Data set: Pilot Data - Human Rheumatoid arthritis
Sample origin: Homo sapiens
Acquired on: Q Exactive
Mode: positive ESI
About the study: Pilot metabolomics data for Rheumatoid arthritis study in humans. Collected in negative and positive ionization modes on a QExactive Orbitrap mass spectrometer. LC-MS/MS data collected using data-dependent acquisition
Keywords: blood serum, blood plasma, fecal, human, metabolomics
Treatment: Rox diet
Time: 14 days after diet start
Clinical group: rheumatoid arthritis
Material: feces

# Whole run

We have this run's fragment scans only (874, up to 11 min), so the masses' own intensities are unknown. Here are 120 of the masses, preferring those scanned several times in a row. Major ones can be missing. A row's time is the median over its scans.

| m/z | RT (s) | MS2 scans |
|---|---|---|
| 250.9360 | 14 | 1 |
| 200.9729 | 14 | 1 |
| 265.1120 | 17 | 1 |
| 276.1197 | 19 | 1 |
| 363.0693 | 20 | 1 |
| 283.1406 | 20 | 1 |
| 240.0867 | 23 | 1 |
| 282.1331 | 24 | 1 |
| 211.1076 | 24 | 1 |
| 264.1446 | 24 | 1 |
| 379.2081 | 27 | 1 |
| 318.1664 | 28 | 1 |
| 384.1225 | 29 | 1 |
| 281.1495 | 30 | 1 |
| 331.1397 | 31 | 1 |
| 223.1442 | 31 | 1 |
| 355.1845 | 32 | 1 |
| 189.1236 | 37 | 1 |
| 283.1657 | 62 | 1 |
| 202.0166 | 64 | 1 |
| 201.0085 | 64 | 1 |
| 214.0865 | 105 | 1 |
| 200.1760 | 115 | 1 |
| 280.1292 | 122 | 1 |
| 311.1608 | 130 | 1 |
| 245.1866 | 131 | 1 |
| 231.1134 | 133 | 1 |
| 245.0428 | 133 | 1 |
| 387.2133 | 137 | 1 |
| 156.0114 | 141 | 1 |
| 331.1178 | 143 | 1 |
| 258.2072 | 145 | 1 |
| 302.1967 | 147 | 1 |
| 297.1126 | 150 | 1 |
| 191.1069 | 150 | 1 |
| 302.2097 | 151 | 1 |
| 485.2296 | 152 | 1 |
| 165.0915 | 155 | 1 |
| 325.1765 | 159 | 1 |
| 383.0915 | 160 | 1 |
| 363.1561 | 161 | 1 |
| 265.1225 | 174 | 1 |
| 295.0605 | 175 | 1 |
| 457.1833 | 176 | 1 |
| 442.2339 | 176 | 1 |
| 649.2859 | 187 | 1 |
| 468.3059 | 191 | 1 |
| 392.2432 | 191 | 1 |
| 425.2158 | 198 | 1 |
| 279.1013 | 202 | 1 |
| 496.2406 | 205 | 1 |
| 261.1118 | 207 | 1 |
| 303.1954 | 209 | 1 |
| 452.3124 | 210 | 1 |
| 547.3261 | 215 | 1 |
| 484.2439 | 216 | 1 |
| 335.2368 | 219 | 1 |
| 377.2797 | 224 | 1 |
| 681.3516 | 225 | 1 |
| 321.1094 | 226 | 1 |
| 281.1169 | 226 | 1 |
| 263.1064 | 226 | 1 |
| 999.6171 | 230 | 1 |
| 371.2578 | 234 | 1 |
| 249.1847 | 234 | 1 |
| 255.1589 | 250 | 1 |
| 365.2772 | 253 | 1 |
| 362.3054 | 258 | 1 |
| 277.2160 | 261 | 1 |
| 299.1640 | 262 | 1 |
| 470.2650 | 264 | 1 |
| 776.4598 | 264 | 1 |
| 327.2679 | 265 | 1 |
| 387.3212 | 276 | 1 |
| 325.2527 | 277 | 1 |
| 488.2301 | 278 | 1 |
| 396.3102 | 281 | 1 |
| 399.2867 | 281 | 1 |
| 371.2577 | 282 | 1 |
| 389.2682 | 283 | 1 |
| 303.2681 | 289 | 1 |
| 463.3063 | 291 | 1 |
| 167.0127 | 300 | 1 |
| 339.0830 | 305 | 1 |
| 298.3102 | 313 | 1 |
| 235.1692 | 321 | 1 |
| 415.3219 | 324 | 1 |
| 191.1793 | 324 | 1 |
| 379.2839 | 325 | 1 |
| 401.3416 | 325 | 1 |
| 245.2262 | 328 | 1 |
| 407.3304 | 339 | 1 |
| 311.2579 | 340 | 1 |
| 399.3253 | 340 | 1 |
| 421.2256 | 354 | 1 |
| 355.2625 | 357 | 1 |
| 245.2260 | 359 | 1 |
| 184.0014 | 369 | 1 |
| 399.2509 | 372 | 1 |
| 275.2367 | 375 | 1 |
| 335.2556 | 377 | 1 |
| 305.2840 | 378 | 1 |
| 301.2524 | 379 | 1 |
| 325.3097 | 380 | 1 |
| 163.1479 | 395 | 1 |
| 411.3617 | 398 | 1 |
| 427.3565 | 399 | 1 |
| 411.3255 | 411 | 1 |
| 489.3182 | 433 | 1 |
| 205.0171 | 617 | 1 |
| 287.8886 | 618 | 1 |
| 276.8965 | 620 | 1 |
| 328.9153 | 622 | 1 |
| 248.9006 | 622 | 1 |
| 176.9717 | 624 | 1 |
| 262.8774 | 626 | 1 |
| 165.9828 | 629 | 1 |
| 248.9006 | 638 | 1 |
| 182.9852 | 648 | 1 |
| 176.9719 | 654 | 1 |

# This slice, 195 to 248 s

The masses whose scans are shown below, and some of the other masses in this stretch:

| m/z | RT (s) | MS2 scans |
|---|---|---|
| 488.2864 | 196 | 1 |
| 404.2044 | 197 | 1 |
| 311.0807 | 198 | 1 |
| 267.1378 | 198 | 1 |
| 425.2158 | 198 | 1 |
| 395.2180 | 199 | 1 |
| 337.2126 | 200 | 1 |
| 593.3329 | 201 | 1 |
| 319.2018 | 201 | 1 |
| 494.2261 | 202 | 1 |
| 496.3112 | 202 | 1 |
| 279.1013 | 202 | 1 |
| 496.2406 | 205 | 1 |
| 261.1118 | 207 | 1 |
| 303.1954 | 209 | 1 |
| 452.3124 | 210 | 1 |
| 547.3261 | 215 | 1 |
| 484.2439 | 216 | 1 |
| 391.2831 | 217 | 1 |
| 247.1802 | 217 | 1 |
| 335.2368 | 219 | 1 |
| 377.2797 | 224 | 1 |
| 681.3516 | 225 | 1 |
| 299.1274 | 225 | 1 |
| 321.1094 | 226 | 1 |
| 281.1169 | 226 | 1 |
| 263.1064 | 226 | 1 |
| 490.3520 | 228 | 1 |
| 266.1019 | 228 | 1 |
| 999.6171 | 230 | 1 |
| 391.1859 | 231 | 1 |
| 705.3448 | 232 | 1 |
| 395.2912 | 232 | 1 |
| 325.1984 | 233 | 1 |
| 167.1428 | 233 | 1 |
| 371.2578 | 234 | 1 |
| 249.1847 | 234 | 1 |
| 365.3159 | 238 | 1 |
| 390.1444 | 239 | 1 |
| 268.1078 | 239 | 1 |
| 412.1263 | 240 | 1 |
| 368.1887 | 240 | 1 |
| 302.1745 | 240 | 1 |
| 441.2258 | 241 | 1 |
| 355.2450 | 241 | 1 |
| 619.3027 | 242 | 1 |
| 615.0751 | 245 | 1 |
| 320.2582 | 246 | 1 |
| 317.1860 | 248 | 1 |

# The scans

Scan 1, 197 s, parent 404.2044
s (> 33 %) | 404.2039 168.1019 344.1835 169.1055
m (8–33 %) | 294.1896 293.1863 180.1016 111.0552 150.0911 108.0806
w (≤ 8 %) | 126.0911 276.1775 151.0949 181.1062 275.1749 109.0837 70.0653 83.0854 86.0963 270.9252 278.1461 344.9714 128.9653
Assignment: Neutral losses: C2H4O2 to 344.1835. Fragments with one fitting formula: 150.0911 C9H12NO+, 126.0911 C7H12NO+, 111.0552 C5H7N2O+, 108.0806 C7H10N+.

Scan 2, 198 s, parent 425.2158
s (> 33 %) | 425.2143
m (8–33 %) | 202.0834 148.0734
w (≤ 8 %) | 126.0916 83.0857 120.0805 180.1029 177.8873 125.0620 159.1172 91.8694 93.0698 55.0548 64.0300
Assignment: Fragments with one fitting formula: 159.1172 C12H15+, 126.0916 C7H12NO+, 120.0805 C8H10N+, 93.0698 C7H9+, 83.0857 C6H11+, 55.0548 C4H7+.

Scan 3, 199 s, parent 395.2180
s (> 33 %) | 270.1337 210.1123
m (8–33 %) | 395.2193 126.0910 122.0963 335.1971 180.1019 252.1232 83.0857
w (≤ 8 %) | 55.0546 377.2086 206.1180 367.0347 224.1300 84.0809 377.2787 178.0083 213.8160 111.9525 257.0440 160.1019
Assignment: Neutral losses: C2H4O2 to 335.1971. Tentative formulas, best first: C20H31N2O6+, score 0.52. The first would be C20H30N2O6 as [M+H]+. If C20H31N2O6+: fragments: 377.2086 C20H29N2O5+, 335.1971 C18H27N2O4+, 270.1337 C13H20NO5+, 252.1232 C13H18NO4+, 210.1123 C11H16NO3+, 206.1180 C12H16NO2+, 180.1019 C10H14NO2+, 126.0910 C7H12NO+, 122.0963 C8H12N+, 84.0809 C5H10N+, 83.0857 C6H11+, 55.0546 C4H7+.

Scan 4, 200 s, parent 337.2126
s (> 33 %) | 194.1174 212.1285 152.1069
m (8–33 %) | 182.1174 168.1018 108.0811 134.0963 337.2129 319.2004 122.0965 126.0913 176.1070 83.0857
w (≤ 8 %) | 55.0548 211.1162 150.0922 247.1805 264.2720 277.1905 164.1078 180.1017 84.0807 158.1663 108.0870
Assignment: Tentative composition C18H29N2O4+. A better scan would help confirm this. Confidence 0.72.
Peak assignments: 337.2129 C18H29N2O4+ (precursor) | 319.2004 C18H27N2O3+ loss of H2O | 247.1805 C15H23N2O+ loss of C3H6O3 | 212.1285 C11H18NO3+ loss of C7H11NO | 194.1174 C11H16NO2+ loss of C7H13NO2 | 182.1174 C10H16NO2+ loss of C8H13NO2 | 176.1070 C11H14NO+ loss of C7H15NO3 | 168.1018 C9H14NO2+ loss of C9H15NO2 | 152.1069 C9H14NO+ loss of C9H15NO3 | 150.0922 C9H12NO+ loss of C9H17NO3 | 134.0963 C9H12N+ | 126.0913 C7H12NO+ | 122.0965 C8H12N+ | 108.0811 C7H10N+ | 83.0857 C6H11+ | 55.0548 C4H7+

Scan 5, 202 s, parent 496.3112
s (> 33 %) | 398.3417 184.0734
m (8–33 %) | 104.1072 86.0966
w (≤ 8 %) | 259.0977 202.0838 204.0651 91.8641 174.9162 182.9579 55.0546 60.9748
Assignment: Fragments with one fitting formula: 104.1072 C5H14NO+, 86.0966 C5H12N+.

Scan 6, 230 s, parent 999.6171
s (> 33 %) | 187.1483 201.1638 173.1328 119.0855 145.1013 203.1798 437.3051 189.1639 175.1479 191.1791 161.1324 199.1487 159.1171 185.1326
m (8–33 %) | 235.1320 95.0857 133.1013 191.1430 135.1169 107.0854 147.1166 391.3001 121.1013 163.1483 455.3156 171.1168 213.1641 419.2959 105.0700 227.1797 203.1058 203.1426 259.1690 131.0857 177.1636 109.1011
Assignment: Fragments with one fitting formula: 173.1328 C13H17+, 171.1168 C13H15+, 163.1483 C12H19+, 161.1324 C12H17+, 159.1171 C12H15+, 147.1166 C11H15+, 145.1013 C11H13+, 135.1169 C10H15+, 133.1013 C10H13+, 131.0857 C10H11+, 121.1013 C9H13+, 119.0855 C9H11+, 109.1011 C8H13+, 107.0854 C8H11+, 105.0700 C8H9+, 95.0857 C7H11+.

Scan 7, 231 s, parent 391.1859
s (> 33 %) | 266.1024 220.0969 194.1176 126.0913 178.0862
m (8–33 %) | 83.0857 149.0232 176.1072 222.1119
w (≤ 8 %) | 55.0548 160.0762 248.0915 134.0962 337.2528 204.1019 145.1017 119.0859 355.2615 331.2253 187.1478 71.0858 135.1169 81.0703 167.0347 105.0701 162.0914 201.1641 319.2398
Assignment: Tentative composition C20H27N2O6+. Confidence 0.79.
Peak assignments: 266.1024 C13H16NO5+ loss of C7H11NO | 248.0915 C13H14NO4+ loss of C7H13NO2 | 222.1119 C12H16NO3+ loss of C8H11NO3 | 220.0969 C12H14NO3+ loss of C8H13NO3 | 194.1176 C11H16NO2+ loss of C9H11NO4 | 178.0862 C10H12NO2+ | 176.1072 C11H14NO+ | 160.0762 C10H10NO+ | 149.0232 C8H5O3+ | 134.0962 C9H12N+ | 126.0913 C7H12NO+ | 83.0857 C6H11+ | 55.0548 C4H7+

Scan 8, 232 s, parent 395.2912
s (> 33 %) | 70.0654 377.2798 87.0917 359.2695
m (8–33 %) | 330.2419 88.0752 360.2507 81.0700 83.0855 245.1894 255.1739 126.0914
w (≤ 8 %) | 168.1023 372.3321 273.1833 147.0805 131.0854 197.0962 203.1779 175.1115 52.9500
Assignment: Neutral losses: 2 H2O to 359.2695. Tentative formulas, best first: C22H39N2O4+, score 0.87. The first would be C22H38N2O4 as [M+H]+. If C22H39N2O4+: assigned ions: 377.2798 C22H37N2O3+, 359.2695 C22H35N2O2+, 330.2419 C21H32NO2+, 245.1894 C17H25O+, 197.0962 C14H13O+, 175.1115 C12H15O+, 168.1023 C9H14NO2+, 147.0805 C10H11O+, 131.0854 C10H11+, 126.0914 C7H12NO+, 88.0752 C4H10NO+, 87.0917 C4H11N2+, 83.0855 C6H11+, 81.0700 C6H9+, 70.0654 C4H8N+.

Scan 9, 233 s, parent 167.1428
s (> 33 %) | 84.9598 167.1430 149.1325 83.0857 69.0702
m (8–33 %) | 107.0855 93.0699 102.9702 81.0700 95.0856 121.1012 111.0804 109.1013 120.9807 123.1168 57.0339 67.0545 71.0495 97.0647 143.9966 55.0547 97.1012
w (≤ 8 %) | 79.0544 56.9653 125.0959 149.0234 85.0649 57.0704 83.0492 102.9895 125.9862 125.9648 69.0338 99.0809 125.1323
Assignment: Ion formula C11H19O+; adduct and structure open. Confidence 1.00.
Peak assignments: 167.1430 C11H19O+ (precursor) | 149.1325 C11H17+ loss of H2O | 125.0959 C8H13O+ loss of C3H6 | 123.1168 C9H15+ loss of C2H4O | 121.1012 C9H13+ loss of C2H6O | 111.0804 C7H11O+ loss of C4H8 | 109.1013 C8H13+ loss of C3H6O | 107.0855 C8H11+ loss of C3H8O | 97.1012 C7H13+ loss of C4H6O | 97.0647 C6H9O+ loss of C5H10 | 95.0856 C7H11+ loss of C4H8O | 93.0699 C7H9+ loss of C4H10O | 85.0649 C5H9O+ loss of C6H10 | 83.0857 C6H11+ loss of C5H8O | 83.0492 C5H7O+ loss of C6H12 | 81.0700 C6H9+ loss of C5H10O | 79.0544 C6H7+ loss of C5H12O | 71.0495 C4H7O+ loss of C7H12 | 69.0702 C5H9+ loss of C6H10O | 67.0545 C5H7+ loss of C6H12O | 57.0704 C4H9+ loss of C7H10O | 57.0339 C3H5O+ loss of C8H14 | 55.0547 C4H7+ loss of C7H12O

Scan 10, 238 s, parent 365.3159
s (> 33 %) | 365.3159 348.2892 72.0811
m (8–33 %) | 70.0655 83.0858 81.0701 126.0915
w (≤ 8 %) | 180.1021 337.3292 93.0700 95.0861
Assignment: Tentatively the lipid FA 18:3;O amide of putrescine (C22H40N2O2, [M+H]+). Confidence 0.80.
Peak assignments: 365.3159 C22H41N2O2+ (precursor) | 348.2892 C22H38NO2+ loss of NH3 | 180.1021 C10H14NO2+ loss of C12H27N | 126.0915 C7H12NO+ | 95.0861 C7H11+ | 93.0700 C7H9+ | 83.0858 C6H11+ | 81.0701 C6H9+ | 72.0811 C4H10N+ | 70.0655 C4H8N+

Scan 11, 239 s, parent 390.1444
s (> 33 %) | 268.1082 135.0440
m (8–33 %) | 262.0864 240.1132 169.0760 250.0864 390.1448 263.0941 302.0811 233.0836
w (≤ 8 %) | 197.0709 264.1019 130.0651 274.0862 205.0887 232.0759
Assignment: C22H19N3O4, seen as [M+H]+. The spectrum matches Tadalafil, CN1CC(=O)N2C(Cc3c([nH]c4ccccc34)C2c2ccc3c(c2)OCO3)C1=O (MSI level 2). A positional isomer or stereoisomer could give the same spectrum.
Peak assignments: 390.1448 C22H20N3O4+ (precursor) | 302.0811 C19H12NO3+ loss of C3H8N2O | 274.0862 C18H12NO2+ loss of C4H8N2O2 | 268.1082 C15H14N3O2+ (piece *C1c2[nH]c3ccccc3c2CC2C(=O)N(C)CC(=O)N21) | 264.1019 C17H14NO2+ loss of C5H6N2O2 | 263.0941 C17H13NO2+• | 262.0864 C17H12NO2+ loss of C5H8N2O2 | 250.0864 C16H12NO2+ loss of C6H8N2O2 | 240.1132 C14H14N3O+ loss of C8H6O3 | 232.0759 C16H10NO+ loss of C6H10N2O3 | 197.0709 C12H9N2O+ loss of C10H11NO3 | 169.0760 C11H9N2+ | 135.0440 C8H7O2+ | 130.0651 C9H8N+ indolylmethyl (quinolinium)

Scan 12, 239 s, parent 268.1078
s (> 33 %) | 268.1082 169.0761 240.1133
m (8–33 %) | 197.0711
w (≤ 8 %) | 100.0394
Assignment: Ion formula C15H14N3O2+; adduct and structure open. Confidence 0.99.
Peak assignments: 268.1082 C15H14N3O2+ (precursor) | 240.1133 C14H14N3O+ loss of CO | 197.0711 C12H9N2O+ loss of C3H5NO | 169.0761 C11H9N2+ loss of C4H5NO2

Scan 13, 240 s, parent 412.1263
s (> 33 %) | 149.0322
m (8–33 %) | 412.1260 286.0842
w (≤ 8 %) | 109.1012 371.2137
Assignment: Appears at about the same time as scan 11, and together they fit one molecule, C22H19N3O4, as [M+H]+ there and [M+Na]+ here. Likely Tadalafil, CN1CC(=O)N2C(Cc3c([nH]c4ccccc34)C2c2ccc3c(c2)OCO3)C1=O or a close isomer (C22H19N3O4, [M+Na]+). This ion alone may not settle the call. Confidence 0.75.
Peak assignments: 412.1260 C22H19N3NaO4+ (precursor) | 286.0842 C17H13NNaO2+ loss of C5H6N2O2 | 149.0322 C5H6N2NaO2+ | 109.1012 C8H13+

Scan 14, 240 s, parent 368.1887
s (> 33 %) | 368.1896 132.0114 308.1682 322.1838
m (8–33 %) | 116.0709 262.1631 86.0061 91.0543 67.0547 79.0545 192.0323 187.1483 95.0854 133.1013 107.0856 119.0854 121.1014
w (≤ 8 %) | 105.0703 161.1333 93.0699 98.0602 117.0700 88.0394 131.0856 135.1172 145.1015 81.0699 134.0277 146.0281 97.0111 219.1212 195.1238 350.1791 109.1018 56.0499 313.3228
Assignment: C19H30NO4S+; most likely C19H29NO4S as [M+H]+. No structure assigned. Confidence 0.90.
Peak assignments: 368.1896 C19H30NO4S+ (precursor) | 350.1791 C19H28NO3S+ loss of H2O | 322.1838 C18H28NO2S+ loss of CH2O2 | 308.1682 C17H26NO2S+ loss of C2H4O2 | 262.1631 C16H24NS+ loss of C3H6O4 | 219.1212 C14H19S+ loss of C5H11NO4 | 192.0323 C6H10NO4S+ loss of C13H20 | 187.1483 C14H19+ loss of C5H11NO4S | 161.1333 C12H17+ | 145.1015 C11H13+ | 135.1172 C10H15+ | 134.0277 C4H8NO2S+ | 133.1013 C10H13+ | 132.0114 C4H6NO2S+ | 131.0856 C10H11+ | 121.1014 C9H13+ | 119.0854 C9H11+ | 117.0700 C9H9+ | 116.0709 C5H10NO2+ | 109.1018 C8H13+ | 107.0856 C8H11+ | 105.0703 C8H9+ | 98.0602 C5H8NO+ | 97.0111 C5H5S+ | 95.0854 C7H11+ | 93.0699 C7H9+ | 91.0543 C7H7+ | 88.0394 C3H6NO2+ | 86.0061 C3H4NS+ | 81.0699 C6H9+ | 79.0545 C6H7+ | 67.0547 C5H7+ | 56.0499 C3H6N+

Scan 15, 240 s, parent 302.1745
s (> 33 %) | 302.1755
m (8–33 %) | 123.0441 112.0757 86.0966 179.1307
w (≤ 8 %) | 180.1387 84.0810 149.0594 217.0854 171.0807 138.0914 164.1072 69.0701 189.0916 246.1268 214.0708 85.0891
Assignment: C18H24NO3+; most likely C18H23NO3 as [M+H]+. No structure assigned. Confidence 0.94.
Possible structures for C18H23NO3 [M+H]+ (probability): O=C(C=CC=CCCc1ccc(O)c(O)c1)N1CCCCC1 (in silico), p=0.19 | none of these, p=0.81
Peak assignments: 302.1755 C18H24NO3+ (precursor) | 217.0854 C13H13O3+ loss of C5H11N | 189.0916 C12H13O2+ loss of C6H11NO | 180.1387 C11H18NO+ loss of C7H6O2 | 179.1307 C11H17NO+• | 171.0807 C12H11O+ loss of C6H13NO2 | 164.1072 C10H14NO+ loss of C8H10O2 | 149.0594 C9H9O2+ loss of C9H15NO | 138.0914 C8H12NO+ loss of C10H12O2 | 123.0441 C7H7O2+ loss of C11H17NO | 112.0757 C6H10NO+ loss of C12H14O2 | 86.0966 C5H12N+ | 84.0810 C5H10N+ | 69.0701 C5H9+

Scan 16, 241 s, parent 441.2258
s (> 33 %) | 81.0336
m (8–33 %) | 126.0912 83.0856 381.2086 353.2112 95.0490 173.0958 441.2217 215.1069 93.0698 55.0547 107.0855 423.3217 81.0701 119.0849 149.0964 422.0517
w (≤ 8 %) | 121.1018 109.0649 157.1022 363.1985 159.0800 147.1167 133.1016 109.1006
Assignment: Ion formula C26H33O6+; adduct and structure open. A better scan would help confirm this. Confidence 0.91.
Peak assignments: 353.2112 C23H29O3+ loss of C3H4O3 | 215.1069 C14H15O2+ | 173.0958 C12H13O+ | 159.0800 C11H11O+ | 157.1022 C12H13+ | 149.0964 C10H13O+ | 147.1167 C11H15+ | 133.1016 C10H13+ | 121.1018 C9H13+ | 119.0849 C9H11+ | 109.1006 C8H13+ | 109.0649 C7H9O+ | 107.0855 C8H11+ | 95.0490 C6H7O+ | 93.0698 C7H9+ | 83.0856 C6H11+ | 81.0701 C6H9+ | 81.0336 C5H5O+ | 55.0547 C4H7+

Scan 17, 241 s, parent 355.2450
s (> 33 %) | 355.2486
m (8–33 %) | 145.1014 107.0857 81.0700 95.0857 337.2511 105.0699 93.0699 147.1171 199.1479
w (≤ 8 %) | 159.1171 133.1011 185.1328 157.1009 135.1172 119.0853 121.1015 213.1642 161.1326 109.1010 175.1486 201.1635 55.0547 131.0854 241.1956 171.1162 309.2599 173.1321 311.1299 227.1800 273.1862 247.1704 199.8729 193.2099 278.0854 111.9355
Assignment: Fragments with one fitting formula: 173.1321 C13H17+, 171.1162 C13H15+, 161.1326 C12H17+, 159.1171 C12H15+, 157.1009 C12H13+, 147.1171 C11H15+, 145.1014 C11H13+, 135.1172 C10H15+, 133.1011 C10H13+, 131.0854 C10H11+, 121.1015 C9H13+, 119.0853 C9H11+, 109.1010 C8H13+, 107.0857 C8H11+, 105.0699 C8H9+, 95.0857 C7H11+, 93.0699 C7H9+, 81.0700 C6H9+, 55.0547 C4H7+. Tentative formulas, best first: C24H35S+, score 0.09.

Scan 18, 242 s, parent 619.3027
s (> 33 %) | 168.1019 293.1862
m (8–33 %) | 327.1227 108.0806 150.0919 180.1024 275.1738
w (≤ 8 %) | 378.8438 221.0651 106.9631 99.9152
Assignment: Fragments with one fitting formula: 150.0919 C9H12NO+, 108.0806 C7H10N+.

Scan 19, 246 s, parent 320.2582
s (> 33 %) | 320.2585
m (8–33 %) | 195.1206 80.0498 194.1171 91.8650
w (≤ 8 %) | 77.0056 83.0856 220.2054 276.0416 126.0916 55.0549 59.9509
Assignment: Ion formula C20H34NO2+; adduct and structure open. Confidence 0.91.
Peak assignments: 320.2585 C20H34NO2+ (precursor) | 220.2054 C15H26N+ loss of C5H8O2 | 194.1171 C11H16NO2+ loss of C9H18 | 126.0916 C7H12NO+ loss of C13H22O | 83.0856 C6H11+ | 80.0498 C5H6N+ | 55.0549 C4H7+

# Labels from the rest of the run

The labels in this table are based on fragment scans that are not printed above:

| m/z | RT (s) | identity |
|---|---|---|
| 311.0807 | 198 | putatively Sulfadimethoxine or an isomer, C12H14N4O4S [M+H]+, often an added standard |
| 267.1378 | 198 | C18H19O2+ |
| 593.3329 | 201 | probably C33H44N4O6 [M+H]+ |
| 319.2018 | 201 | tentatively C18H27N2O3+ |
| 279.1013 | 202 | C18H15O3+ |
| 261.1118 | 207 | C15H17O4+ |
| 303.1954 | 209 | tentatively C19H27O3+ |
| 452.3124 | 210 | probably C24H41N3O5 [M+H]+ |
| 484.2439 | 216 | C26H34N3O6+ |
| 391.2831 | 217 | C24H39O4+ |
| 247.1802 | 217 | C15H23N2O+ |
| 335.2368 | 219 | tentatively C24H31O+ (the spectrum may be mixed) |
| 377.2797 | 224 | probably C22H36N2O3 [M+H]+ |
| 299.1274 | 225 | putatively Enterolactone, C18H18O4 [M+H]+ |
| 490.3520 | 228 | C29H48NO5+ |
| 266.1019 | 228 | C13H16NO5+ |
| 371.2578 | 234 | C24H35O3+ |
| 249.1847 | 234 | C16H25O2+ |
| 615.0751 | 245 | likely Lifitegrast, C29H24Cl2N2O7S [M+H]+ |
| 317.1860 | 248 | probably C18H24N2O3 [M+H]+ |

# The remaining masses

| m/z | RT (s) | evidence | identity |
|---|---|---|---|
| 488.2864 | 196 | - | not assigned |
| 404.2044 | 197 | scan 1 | not assigned |
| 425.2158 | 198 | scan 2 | not assigned |
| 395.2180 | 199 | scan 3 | not assigned |
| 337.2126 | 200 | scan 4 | tentatively C18H29N2O4+ |
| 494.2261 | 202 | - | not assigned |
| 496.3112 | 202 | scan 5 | not assigned |
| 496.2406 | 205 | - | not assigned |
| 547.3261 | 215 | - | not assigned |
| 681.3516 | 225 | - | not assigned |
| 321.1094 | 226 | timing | probably [M+Na]+ of the molecule that gives 299.1274 (putatively Enterolactone) |
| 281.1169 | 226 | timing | probably [M+H-H2O]+ of the molecule that gives 299.1274 (putatively Enterolactone) |
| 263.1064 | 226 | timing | probably [M+H-2H2O]+ of the molecule that gives 299.1274 (putatively Enterolactone) |
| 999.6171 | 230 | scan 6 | not assigned |
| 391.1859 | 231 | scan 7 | tentatively C20H27N2O6+ |
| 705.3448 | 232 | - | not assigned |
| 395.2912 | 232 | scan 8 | not assigned |
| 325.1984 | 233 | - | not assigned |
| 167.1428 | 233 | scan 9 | C11H19O+ |
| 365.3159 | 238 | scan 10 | tentatively FA 18:3;O amide of putrescine, C22H40N2O2 [M+H]+ |
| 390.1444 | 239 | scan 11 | putatively Tadalafil, C22H19N3O4 [M+H]+ |
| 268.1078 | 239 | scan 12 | C15H14N3O2+ |
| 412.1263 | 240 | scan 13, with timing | probably [M+Na]+ of the molecule that gives 390.1444 (putatively Tadalafil) |
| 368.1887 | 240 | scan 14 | probably C19H29NO4S [M+H]+ |
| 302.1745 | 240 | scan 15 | probably C18H23NO3 [M+H]+ |
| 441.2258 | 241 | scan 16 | probably C26H33O6+ |
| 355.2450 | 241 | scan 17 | not assigned |
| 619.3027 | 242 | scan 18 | not assigned |
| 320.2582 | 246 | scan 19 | C20H34NO2+ |

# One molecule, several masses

- At 225 s, 4 masses probably come from one molecule, putatively Enterolactone (C18H18O4): 299.1274 [M+H]+, 321.1094 [M+Na]+, 281.1169 [M+H-H2O]+ and 263.1064 [M+H-2H2O]+.
- At 239 s, 2 masses probably come from one molecule, putatively Tadalafil (C22H19N3O4): 390.1444 [M+H]+ and 412.1263 [M+Na]+.